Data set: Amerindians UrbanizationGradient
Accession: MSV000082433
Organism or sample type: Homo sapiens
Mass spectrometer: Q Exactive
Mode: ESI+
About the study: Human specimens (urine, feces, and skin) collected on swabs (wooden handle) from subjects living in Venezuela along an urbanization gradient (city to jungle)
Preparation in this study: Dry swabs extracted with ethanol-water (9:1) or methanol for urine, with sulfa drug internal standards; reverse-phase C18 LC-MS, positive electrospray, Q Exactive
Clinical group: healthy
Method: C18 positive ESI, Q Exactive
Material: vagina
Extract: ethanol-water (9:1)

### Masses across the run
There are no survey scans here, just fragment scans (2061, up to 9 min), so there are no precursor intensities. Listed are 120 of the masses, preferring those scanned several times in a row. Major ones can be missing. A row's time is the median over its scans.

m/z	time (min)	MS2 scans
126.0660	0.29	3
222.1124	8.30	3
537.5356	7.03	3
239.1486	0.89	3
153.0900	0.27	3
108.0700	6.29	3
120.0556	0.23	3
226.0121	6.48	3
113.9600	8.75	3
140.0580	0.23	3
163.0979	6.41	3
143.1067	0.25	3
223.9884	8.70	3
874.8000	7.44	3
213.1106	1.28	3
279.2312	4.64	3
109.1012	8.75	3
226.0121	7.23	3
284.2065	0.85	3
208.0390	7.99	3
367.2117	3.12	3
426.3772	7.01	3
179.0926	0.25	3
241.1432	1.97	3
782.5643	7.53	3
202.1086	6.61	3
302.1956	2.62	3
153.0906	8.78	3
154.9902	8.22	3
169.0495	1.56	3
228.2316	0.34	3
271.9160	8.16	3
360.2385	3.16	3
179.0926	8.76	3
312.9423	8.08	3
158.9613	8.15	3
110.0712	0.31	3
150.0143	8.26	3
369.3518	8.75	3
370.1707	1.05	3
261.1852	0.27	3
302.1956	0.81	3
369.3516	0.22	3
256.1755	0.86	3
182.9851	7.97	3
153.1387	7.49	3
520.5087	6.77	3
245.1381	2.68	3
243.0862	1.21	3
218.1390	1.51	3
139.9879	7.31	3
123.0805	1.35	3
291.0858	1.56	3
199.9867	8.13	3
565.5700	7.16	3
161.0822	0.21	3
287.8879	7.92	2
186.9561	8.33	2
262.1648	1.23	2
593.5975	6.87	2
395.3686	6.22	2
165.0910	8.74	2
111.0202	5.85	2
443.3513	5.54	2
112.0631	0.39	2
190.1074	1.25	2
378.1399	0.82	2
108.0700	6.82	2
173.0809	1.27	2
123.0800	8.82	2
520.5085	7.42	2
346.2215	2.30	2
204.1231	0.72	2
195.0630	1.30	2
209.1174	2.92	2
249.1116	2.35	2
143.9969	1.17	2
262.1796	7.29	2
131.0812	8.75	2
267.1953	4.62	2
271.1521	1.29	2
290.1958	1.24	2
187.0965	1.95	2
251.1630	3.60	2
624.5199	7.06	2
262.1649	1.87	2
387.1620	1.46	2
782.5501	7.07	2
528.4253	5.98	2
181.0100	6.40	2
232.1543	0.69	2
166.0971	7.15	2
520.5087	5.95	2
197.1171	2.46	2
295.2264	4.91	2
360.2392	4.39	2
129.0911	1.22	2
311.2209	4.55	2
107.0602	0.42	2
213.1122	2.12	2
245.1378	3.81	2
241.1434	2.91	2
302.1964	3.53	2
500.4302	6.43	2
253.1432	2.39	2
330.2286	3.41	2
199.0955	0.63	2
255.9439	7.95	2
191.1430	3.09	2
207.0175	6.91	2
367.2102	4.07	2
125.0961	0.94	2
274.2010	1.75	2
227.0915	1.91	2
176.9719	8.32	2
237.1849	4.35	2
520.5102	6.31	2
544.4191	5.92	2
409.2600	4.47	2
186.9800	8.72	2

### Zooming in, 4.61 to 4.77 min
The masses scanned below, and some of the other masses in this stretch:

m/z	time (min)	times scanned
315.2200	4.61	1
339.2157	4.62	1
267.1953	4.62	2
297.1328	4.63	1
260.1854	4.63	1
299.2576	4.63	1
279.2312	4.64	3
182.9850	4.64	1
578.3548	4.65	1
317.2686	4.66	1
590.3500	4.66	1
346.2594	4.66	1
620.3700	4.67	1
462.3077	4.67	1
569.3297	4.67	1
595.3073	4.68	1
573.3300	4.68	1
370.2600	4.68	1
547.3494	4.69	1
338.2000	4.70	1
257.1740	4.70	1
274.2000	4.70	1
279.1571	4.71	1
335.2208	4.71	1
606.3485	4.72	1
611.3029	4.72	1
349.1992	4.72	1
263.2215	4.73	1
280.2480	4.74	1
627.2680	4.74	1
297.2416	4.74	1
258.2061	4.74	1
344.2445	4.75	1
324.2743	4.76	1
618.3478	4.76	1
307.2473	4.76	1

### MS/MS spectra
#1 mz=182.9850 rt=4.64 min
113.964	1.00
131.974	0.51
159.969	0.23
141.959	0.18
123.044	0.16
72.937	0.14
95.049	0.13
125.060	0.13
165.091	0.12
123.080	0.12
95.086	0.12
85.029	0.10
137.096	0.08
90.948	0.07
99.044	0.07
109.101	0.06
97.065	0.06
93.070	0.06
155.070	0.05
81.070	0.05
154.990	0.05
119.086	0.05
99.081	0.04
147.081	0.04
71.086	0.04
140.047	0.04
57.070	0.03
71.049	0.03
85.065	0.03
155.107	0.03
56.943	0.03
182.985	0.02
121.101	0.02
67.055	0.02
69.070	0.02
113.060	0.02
Likely iron adduct ion: FeC5H7N2O2+. Estimated probability 0.93.

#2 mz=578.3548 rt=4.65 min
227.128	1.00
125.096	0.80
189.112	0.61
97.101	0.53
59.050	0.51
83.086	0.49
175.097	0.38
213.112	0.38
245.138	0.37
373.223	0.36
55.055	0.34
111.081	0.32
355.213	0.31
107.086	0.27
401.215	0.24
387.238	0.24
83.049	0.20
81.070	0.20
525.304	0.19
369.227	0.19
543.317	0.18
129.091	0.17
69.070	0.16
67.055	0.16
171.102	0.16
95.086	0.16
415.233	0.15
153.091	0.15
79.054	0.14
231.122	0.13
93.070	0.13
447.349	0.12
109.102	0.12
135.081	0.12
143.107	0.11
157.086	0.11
Ion formula probably C28H52NO11+.
Peaks: 55.055: C4H7+; 59.050: C3H7O+; 67.055: C5H7+; 69.070: C5H9+; 79.054: C6H7+; 81.070: C6H9+; 83.049: C5H7O+; 83.086: C6H11+; 93.070: C7H9+; 95.086: C7H11+; 97.101: C7H13+; 107.086: C8H11+; 109.102: C8H13+; 111.081: C7H11O+; 129.091: C7H13O2+; 135.081: C9H11O+; 143.107: C8H15O2+; 153.091: C9H13O2+; 157.086: C8H13O3+; 171.102: C9H15O3+; 175.097: C8H15O4+; 189.112: C9H17O4+; 213.112: C11H17O4+; 227.128: C12H19O4+; 231.122: C11H19O5+; 245.138: C12H21O5+; 355.213: C19H31O6+; 369.227: C20H33O6+; 373.223: C19H33O7+; 387.238: C20H35O7+; 401.215: C20H33O8+; 415.233: C21H35O8+; 525.304: C28H45O9+ (2 H2O + NH3 lost); 543.317: C28H47O10+ (H2O + NH3 lost)

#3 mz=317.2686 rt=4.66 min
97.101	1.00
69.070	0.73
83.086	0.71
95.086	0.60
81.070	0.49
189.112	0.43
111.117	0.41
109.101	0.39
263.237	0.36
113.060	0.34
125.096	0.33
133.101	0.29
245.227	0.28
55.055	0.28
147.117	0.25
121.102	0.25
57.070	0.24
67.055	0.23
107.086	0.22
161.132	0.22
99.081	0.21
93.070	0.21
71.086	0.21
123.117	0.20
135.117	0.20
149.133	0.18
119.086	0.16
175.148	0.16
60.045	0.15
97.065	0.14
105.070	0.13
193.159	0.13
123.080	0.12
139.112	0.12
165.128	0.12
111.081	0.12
[M+H]+ of C18H36O4; probably 9,10-Dihydroxystearic acid, CCCCCCCCC(O)C(O)CCCCCCCC(=O)O or a near isomer. Estimated probability 0.82. Class: Fatty Acyls.
Peaks: 55.055: C4H7+; 57.070: C4H9+; 67.055: C5H7+; 69.070: C5H9+; 71.086: C5H11+; 81.070: C6H9+; 83.086: C6H11+; 93.070: C7H9+; 95.086: C7H11+; 97.065: C6H9O+; 97.101: C7H13+; 99.081: C6H11O+; 105.070: C8H9+; 107.086: C8H11+; 109.101: C8H13+; 111.081: C7H11O+; 111.117: C8H15+; 113.060: C6H9O2+; 119.086: C9H11+; 123.117: C9H15+; 135.117: C10H15+; 139.112: C9H15O+; 147.117: C11H15+; 149.133: C11H17+; 161.132: C12H17+; 165.128: C11H17O+; 189.112: C9H17O4+; 245.227: C18H29+; 263.237: C18H31O+ (3 H2O lost)

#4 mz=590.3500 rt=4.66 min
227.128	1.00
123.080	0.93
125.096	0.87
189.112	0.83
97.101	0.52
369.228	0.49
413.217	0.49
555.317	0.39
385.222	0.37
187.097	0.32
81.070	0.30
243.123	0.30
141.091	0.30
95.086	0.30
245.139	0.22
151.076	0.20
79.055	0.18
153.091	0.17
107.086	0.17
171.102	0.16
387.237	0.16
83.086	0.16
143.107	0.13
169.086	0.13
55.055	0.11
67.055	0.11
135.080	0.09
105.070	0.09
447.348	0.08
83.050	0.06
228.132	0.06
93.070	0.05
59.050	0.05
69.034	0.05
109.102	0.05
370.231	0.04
Ion formula probably C29H52NO11+. Estimated probability 0.67.
Peaks: 55.055: C4H7+; 59.050: C3H7O+; 67.055: C5H7+; 69.034: C4H5O+; 79.055: C6H7+; 81.070: C6H9+; 83.050: C5H7O+; 83.086: C6H11+; 93.070: C7H9+; 95.086: C7H11+; 97.101: C7H13+; 105.070: C8H9+; 107.086: C8H11+; 109.102: C8H13+; 135.080: C9H11O+; 141.091: C8H13O2+; 143.107: C8H15O2+; 151.076: C9H11O2+; 153.091: C9H13O2+; 169.086: C9H13O3+; 171.102: C9H15O3+; 187.097: C9H15O4+; 189.112: C9H17O4+; 227.128: C12H19O4+; 243.123: C12H19O5+; 245.139: C12H21O5+; 369.228: C20H33O6+; 385.222: C20H33O7+; 387.237: C20H35O7+; 413.217: C21H33O8+; 447.348: C28H47O4+; 555.317: C29H47O10+ (H2O + NH3 lost)

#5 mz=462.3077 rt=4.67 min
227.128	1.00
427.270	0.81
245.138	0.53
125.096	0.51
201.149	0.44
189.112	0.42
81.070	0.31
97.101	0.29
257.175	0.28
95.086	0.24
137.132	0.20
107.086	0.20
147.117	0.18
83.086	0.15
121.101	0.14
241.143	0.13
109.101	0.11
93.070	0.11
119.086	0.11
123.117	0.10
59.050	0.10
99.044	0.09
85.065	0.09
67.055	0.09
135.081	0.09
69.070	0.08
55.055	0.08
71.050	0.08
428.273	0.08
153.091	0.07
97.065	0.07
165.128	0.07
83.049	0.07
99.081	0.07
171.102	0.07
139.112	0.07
C23H44NO8+; most likely C23H40O8 as [M+NH4]+. No structure assigned. Estimated probability 0.76.
Peaks: 55.055: C4H7+; 59.050: C3H7O+; 67.055: C5H7+; 69.070: C5H9+; 71.050: C4H7O+; 81.070: C6H9+; 83.049: C5H7O+; 83.086: C6H11+; 85.065: C5H9O+; 93.070: C7H9+; 95.086: C7H11+; 97.065: C6H9O+; 97.101: C7H13+; 99.044: C5H7O2+; 99.081: C6H11O+; 107.086: C8H11+; 109.101: C8H13+; 119.086: C9H11+; 123.117: C9H15+; 135.081: C9H11O+; 137.132: C10H17+; 139.112: C9H15O+; 147.117: C11H15+; 153.091: C9H13O2+; 165.128: C11H17O+; 171.102: C9H15O3+; 189.112: C9H17O4+; 201.149: C11H21O3+; 227.128: C12H19O4+; 241.143: C13H21O4+; 245.138: C12H21O5+; 257.175: C14H25O4+; 427.270: C23H39O7+ (H2O + NH3 lost)

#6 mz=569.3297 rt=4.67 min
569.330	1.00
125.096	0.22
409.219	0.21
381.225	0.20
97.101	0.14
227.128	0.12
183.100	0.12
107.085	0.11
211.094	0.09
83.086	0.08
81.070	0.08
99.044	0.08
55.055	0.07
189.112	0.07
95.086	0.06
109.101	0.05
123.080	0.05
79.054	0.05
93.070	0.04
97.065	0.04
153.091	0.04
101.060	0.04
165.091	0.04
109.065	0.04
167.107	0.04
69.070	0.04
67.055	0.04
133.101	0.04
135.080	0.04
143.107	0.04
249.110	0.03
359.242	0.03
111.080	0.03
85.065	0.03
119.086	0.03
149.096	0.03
Ion formula probably C28H50NaO10+.
Peaks: 55.055: C4H7+; 67.055: C5H7+; 69.070: C5H9+; 79.054: C6H7+; 81.070: C6H9+; 83.086: C6H11+; 85.065: C5H9O+; 93.070: C7H9+; 95.086: C7H11+; 97.065: C6H9O+; 97.101: C7H13+; 99.044: C5H7O2+; 101.060: C5H9O2+; 107.085: C8H11+; 109.065: C7H9O+; 109.101: C8H13+; 111.080: C7H11O+; 119.086: C9H11+; 135.080: C9H11O+; 143.107: C8H15O2+; 149.096: C10H13O+; 153.091: C9H13O2+; 165.091: C10H13O2+; 167.107: C10H15O2+; 183.100: C8H16NaO3+; 189.112: C9H17O4+; 211.094: C9H16NaO4+; 227.128: C12H19O4+; 249.110: C12H18NaO4+; 381.225: C19H34NaO6+; 409.219: C20H34NaO7+; 569.330: C28H50NaO10+ (precursor)

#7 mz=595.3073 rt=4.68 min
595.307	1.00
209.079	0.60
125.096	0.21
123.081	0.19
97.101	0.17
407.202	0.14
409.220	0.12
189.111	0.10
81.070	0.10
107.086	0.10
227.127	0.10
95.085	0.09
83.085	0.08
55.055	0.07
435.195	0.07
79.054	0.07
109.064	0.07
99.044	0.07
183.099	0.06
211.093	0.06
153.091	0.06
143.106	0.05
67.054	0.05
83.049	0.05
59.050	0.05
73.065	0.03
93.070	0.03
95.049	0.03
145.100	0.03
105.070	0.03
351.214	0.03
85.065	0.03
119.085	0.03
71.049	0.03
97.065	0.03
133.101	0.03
Small ions: 107.086 C8H11+, 105.070 C8H9+, 97.101 C7H13+, 95.085 C7H11+, 93.070 C7H9+, 83.085 C6H11+, 83.049 C5H7O+, 81.070 C6H9+, 79.054 C6H7+, 73.065 C4H9O+, 67.054 C5H7+, 59.050 C3H7O+, 55.055 C4H7+.

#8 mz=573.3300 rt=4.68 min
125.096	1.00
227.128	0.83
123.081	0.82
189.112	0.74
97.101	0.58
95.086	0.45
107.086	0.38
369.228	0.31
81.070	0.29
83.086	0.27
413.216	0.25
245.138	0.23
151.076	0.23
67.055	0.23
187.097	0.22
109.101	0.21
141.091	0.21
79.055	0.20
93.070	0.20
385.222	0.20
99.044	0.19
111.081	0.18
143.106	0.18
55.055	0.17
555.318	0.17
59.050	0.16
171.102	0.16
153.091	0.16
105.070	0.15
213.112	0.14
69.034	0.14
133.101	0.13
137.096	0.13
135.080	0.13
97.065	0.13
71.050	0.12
Small ions: 171.102 C9H15O3+, 137.096 C9H13O+, 111.081 C7H11O+, 109.101 C8H13+, 107.086 C8H11+, 105.070 C8H9+, 99.044 C5H7O2+, 97.101 C7H13+, 97.065 C6H9O+, 95.086 C7H11+, 93.070 C7H9+, 83.086 C6H11+, 81.070 C6H9+, 79.055 C6H7+, 71.050 C4H7O+, 69.034 C4H5O+, 67.055 C5H7+, 59.050 C3H7O+, 55.055 C4H7+. Tentative formulas, best first: C28H50N2O8P+ 0.11.

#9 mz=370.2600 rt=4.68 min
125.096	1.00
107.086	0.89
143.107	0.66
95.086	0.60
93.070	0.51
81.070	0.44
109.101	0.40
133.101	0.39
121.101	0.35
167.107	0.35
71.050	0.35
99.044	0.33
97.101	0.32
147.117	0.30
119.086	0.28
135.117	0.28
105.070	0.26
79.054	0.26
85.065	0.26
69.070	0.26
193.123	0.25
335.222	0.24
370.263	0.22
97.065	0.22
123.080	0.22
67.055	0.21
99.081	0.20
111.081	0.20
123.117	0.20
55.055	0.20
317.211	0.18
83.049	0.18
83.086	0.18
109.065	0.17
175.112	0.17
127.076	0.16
C20H36NO5+; most likely C20H32O5 as [M+NH4]+. No structure assigned. Estimated probability 0.75.
Peaks: 55.055: C4H7+; 67.055: C5H7+; 69.070: C5H9+; 71.050: C4H7O+; 79.054: C6H7+; 81.070: C6H9+; 83.049: C5H7O+; 83.086: C6H11+; 85.065: C5H9O+; 93.070: C7H9+; 95.086: C7H11+; 97.065: C6H9O+; 97.101: C7H13+; 99.044: C5H7O2+; 99.081: C6H11O+; 105.070: C8H9+; 107.086: C8H11+; 109.065: C7H9O+; 109.101: C8H13+; 111.081: C7H11O+; 119.086: C9H11+; 123.117: C9H15+; 127.076: C7H11O2+; 135.117: C10H15+; 143.107: C8H15O2+; 147.117: C11H15+; 167.107: C10H15O2+; 175.112: C12H15O+; 193.123: C12H17O2+; 317.211: C20H29O3+ (2 H2O + NH3 lost); 335.222: C20H31O4+ (H2O + NH3 lost); 370.263: C20H36NO5+ (precursor)

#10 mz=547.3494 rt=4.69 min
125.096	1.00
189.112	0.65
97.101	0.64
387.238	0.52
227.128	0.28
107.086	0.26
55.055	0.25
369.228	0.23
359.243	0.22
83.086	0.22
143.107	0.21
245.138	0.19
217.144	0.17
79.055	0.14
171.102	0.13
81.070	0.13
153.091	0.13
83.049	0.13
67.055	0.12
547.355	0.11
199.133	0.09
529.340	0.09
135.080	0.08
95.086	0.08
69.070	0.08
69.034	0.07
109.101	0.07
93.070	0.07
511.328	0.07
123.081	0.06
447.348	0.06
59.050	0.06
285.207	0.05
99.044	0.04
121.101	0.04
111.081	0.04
Ion formula probably C28H51O10+. Another ion of the same compound would help confirm this. Estimated probability 0.60.
Peaks: 55.055: C4H7+; 59.050: C3H7O+; 67.055: C5H7+; 69.034: C4H5O+; 69.070: C5H9+; 79.055: C6H7+; 81.070: C6H9+; 83.049: C5H7O+; 83.086: C6H11+; 93.070: C7H9+; 95.086: C7H11+; 97.101: C7H13+; 99.044: C5H7O2+; 107.086: C8H11+; 109.101: C8H13+; 135.080: C9H11O+; 143.107: C8H15O2+; 153.091: C9H13O2+; 171.102: C9H15O3+; 189.112: C9H17O4+; 199.133: C11H19O3+; 217.144: C11H21O4+; 227.128: C12H19O4+; 245.138: C12H21O5+; 285.207: C16H29O4+; 359.243: C19H35O6+; 369.228: C20H33O6+; 387.238: C20H35O7+; 511.328: C28H47O8+ (2 H2O lost); 529.340: C28H49O9+ (H2O lost)

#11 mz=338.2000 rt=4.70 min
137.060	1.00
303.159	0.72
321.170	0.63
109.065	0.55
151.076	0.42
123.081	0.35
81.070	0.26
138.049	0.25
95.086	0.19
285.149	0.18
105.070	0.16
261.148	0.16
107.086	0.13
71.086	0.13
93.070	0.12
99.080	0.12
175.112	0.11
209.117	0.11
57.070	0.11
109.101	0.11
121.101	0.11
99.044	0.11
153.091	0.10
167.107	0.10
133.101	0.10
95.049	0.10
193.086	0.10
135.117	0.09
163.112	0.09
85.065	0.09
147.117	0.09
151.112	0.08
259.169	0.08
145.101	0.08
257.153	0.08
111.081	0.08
Small ions: 151.112 C10H15O+, 147.117 C11H15+, 145.101 C11H13+, 135.117 C10H15+, 111.081 C7H11O+, 109.101 C8H13+, 109.065 C7H9O+, 107.086 C8H11+, 105.070 C8H9+, 99.080 C6H11O+, 99.044 C5H7O2+, 95.086 C7H11+, 95.049 C6H7O+, 93.070 C7H9+, 85.065 C5H9O+, 81.070 C6H9+, 71.086 C5H11+, 57.070 C4H9+.

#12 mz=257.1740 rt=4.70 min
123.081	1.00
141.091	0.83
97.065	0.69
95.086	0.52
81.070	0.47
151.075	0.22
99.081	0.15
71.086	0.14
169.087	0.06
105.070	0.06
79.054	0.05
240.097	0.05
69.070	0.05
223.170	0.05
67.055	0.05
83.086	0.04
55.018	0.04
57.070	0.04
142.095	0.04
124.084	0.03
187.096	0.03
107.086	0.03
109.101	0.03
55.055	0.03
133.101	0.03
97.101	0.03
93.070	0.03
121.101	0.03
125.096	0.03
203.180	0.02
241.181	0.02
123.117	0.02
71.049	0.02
C14H25O4+; most likely C14H24O4 as [M+H]+. No structure assigned. Estimated probability 0.82.
Peaks: 55.018: C3H3O+; 57.070: C4H9+; 67.055: C5H7+; 69.070: C5H9+; 71.086: C5H11+; 79.054: C6H7+; 81.070: C6H9+; 83.086: C6H11+; 95.086: C7H11+; 97.065: C6H9O+; 99.081: C6H11O+; 105.070: C8H9+; 141.091: C8H13O2+; 169.087: C9H13O3+ (C5H12O lost)

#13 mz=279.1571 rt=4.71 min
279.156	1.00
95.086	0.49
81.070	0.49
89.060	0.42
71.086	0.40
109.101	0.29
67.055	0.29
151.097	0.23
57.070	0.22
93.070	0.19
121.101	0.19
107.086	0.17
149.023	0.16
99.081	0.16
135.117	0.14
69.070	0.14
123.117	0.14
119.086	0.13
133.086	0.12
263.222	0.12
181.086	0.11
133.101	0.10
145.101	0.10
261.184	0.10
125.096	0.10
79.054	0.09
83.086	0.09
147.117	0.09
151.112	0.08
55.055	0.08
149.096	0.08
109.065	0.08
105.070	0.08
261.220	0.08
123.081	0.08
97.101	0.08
Ion formula probably C14H24NaO4+. Estimated probability 0.59.
Peaks: 55.055: C4H7+; 57.070: C4H9+; 67.055: C5H7+; 69.070: C5H9+; 71.086: C5H11+; 79.054: C6H7+; 81.070: C6H9+; 83.086: C6H11+; 93.070: C7H9+; 95.086: C7H11+; 97.101: C7H13+; 99.081: C6H11O+; 105.070: C8H9+; 107.086: C8H11+; 109.065: C7H9O+; 109.101: C8H13+; 119.086: C9H11+; 123.117: C9H15+; 135.117: C10H15+; 145.101: C11H13+; 147.117: C11H15+; 149.096: C10H13O+; 151.097: C6H15O4+; 151.112: C10H15O+; 181.086: C10H13O3+; 279.156: C14H24NaO4+ (precursor)

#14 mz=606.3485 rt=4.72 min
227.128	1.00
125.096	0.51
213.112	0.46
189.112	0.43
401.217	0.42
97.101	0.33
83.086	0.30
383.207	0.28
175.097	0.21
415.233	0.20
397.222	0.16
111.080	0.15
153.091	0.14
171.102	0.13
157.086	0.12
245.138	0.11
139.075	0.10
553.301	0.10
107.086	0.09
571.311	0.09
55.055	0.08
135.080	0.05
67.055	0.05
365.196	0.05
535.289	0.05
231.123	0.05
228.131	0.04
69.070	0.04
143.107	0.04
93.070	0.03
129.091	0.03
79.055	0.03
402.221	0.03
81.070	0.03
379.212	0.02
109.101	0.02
Ion formula probably C29H52NO12+.
Peaks: 55.055: C4H7+; 67.055: C5H7+; 83.086: C6H11+; 97.101: C7H13+; 107.086: C8H11+; 111.080: C7H11O+; 135.080: C9H11O+; 139.075: C8H11O2+; 153.091: C9H13O2+; 157.086: C8H13O3+; 171.102: C9H15O3+; 175.097: C8H15O4+; 189.112: C9H17O4+; 213.112: C11H17O4+; 227.128: C12H19O4+; 231.123: C11H19O5+; 245.138: C12H21O5+; 383.207: C20H31O7+; 397.222: C21H33O7+; 401.217: C20H33O8+; 415.233: C21H35O8+; 535.289: C29H43O9+; 553.301: C29H45O10+ (2 H2O + NH3 lost); 571.311: C29H47O11+ (H2O + NH3 lost)

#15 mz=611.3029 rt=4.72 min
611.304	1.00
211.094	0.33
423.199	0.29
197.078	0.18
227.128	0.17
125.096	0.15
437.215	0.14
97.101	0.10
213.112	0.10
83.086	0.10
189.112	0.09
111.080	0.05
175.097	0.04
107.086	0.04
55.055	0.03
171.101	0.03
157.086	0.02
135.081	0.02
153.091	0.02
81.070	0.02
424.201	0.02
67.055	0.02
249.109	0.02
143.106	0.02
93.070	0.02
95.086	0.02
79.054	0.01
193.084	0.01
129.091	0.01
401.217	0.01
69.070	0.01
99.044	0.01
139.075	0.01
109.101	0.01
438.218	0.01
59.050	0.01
Ion formula probably C29H48NaO12+.
Peaks: 55.055: C4H7+; 67.055: C5H7+; 79.054: C6H7+; 81.070: C6H9+; 83.086: C6H11+; 93.070: C7H9+; 95.086: C7H11+; 97.101: C7H13+; 107.086: C8H11+; 111.080: C7H11O+; 129.091: C7H13O2+; 135.081: C9H11O+; 143.106: C8H15O2+; 153.091: C9H13O2+; 157.086: C8H13O3+; 171.101: C9H15O3+; 175.097: C8H15O4+; 189.112: C9H17O4+; 193.084: C9H14NaO3+; 197.078: C8H14NaO4+; 211.094: C9H16NaO4+; 213.112: C11H17O4+; 227.128: C12H19O4+; 249.109: C12H18NaO4+; 401.217: C20H33O8+; 423.199: C20H32NaO8+; 437.215: C21H34NaO8+; 611.304: C29H48NaO12+ (precursor)

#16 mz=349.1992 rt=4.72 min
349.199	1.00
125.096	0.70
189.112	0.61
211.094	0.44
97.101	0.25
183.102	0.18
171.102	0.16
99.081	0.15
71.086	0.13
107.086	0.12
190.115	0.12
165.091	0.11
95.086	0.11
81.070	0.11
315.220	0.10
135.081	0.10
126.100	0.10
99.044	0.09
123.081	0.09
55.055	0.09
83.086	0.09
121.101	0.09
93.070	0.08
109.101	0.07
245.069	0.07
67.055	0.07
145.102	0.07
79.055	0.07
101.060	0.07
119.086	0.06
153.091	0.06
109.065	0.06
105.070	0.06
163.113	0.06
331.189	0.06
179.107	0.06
Ion formula probably C20H29O5+. This scan alone may not settle the call. Estimated probability 0.72.
Peaks: 55.055: C4H7+; 67.055: C5H7+; 71.086: C5H11+; 79.055: C6H7+; 81.070: C6H9+; 83.086: C6H11+; 93.070: C7H9+; 95.086: C7H11+; 97.101: C7H13+; 99.044: C5H7O2+; 99.081: C6H11O+; 101.060: C5H9O2+; 105.070: C8H9+; 107.086: C8H11+; 109.065: C7H9O+; 109.101: C8H13+; 119.086: C9H11+; 135.081: C9H11O+; 145.102: C11H13+; 153.091: C9H13O2+; 163.113: C11H15O+; 165.091: C10H13O2+; 171.102: C9H15O3+; 179.107: C11H15O2+; 183.102: C10H15O3+; 189.112: C9H17O4+; 331.189: C20H27O4+ (H2O lost); 349.199: C20H29O5+ (precursor)

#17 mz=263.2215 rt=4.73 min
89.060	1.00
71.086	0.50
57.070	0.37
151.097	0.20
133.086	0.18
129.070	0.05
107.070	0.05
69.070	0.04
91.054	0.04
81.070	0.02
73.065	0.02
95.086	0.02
Likely 2-[2-(2-octoxyethoxy)ethoxy]ethanol, CCCCCCCCOCCOCCOCCO (C14H30O4, [M+H]+). Estimated probability 0.71. Class: Organooxygen compounds.
Possible structures for C14H30O4 [M+H]+ (probability): 2-[2-(2-octoxyethoxy)ethoxy]ethanol, CCCCCCCCOCCOCCOCCO 0.71; 2-[2-[2-(2-ethylhexoxy)ethoxy]ethoxy]ethanol, CCCCC(CC)COCCOCCOCCO 0.04; not listed 0.25
Peaks: 57.070: C4H9+; 71.086: C5H11+; 107.070: C4H11O3+; 151.097: C6H15O4+

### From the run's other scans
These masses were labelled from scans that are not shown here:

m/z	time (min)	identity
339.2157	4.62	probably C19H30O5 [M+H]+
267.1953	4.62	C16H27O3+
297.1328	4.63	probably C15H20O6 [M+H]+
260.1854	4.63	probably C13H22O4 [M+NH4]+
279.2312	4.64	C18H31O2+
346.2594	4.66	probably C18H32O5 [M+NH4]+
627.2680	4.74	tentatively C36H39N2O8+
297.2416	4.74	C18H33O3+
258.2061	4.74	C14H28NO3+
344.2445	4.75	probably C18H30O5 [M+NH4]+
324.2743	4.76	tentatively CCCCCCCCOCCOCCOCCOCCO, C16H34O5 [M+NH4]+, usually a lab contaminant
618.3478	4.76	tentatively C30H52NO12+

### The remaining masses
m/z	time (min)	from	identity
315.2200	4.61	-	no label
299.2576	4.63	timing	probably [M+H-H2O]+ of the molecule that gives 317.2686 (likely 9,10-Dihydroxystearic acid or an isomer)
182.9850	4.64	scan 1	probably an iron adduct ion
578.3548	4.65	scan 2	tentatively C28H52NO11+
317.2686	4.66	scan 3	likely 9,10-Dihydroxystearic acid or an isomer, C18H36O4 [M+H]+
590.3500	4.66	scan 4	tentatively C29H52NO11+
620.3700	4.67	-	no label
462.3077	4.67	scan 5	probably C23H40O8 [M+NH4]+
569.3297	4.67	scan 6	tentatively C28H50NaO10+
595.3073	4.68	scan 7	no label
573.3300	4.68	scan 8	no label
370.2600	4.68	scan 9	probably C20H32O5 [M+NH4]+
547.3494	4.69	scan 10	tentatively C28H51O10+
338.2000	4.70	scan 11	no label
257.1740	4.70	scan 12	probably C14H24O4 [M+H]+
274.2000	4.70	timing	probably [M+NH4]+ of the molecule that gives 257.1740 (C14H24O4)
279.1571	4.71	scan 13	tentatively C14H24NaO4+
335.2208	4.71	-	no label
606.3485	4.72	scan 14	tentatively C29H52NO12+
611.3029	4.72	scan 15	tentatively C29H48NaO12+
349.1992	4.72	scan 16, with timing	tentatively C20H29O5+, though it may just be [M+Na]+ of the molecule that gives 344.2445 (C18H30O5)
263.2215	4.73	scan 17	likely 2-[2-(2-octoxyethoxy)ethoxy]ethanol, C14H30O4 [M+H]+, usually a lab contaminant
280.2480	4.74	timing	probably [M+NH4]+ of the molecule that gives 263.2215 (likely 2-[2-(2-octoxyethoxy)ethoxy]ethanol), usually a lab contaminant
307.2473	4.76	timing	probably [M+H]+ of the molecule that gives 324.2743 (tentatively CCCCCCCCOCCOCCOCCOCCO), usually a lab contaminant

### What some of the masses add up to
- At 4.66 min, 2 masses probably come from one molecule, likely 9,10-Dihydroxystearic acid or an isomer (C18H36O4): 317.2686 [M+H]+ and 299.2576 [M+H-H2O]+.
- At 4.70 min, 2 masses probably come from one molecule, C14H24O4: 257.1740 [M+H]+ and 274.2000 [M+NH4]+.
- At 4.73 min, 2 masses probably come from one molecule, likely 2-[2-(2-octoxyethoxy)ethoxy]ethanol (C14H30O4), usually a lab contaminant: 263.2215 [M+H]+ and 280.2480 [M+NH4]+.
- At 4.76 min, 2 masses probably come from one molecule, tentatively CCCCCCCCOCCOCCOCCOCCO (C16H34O5), usually a lab contaminant: 324.2743 [M+NH4]+ and 307.2473 [M+H]+.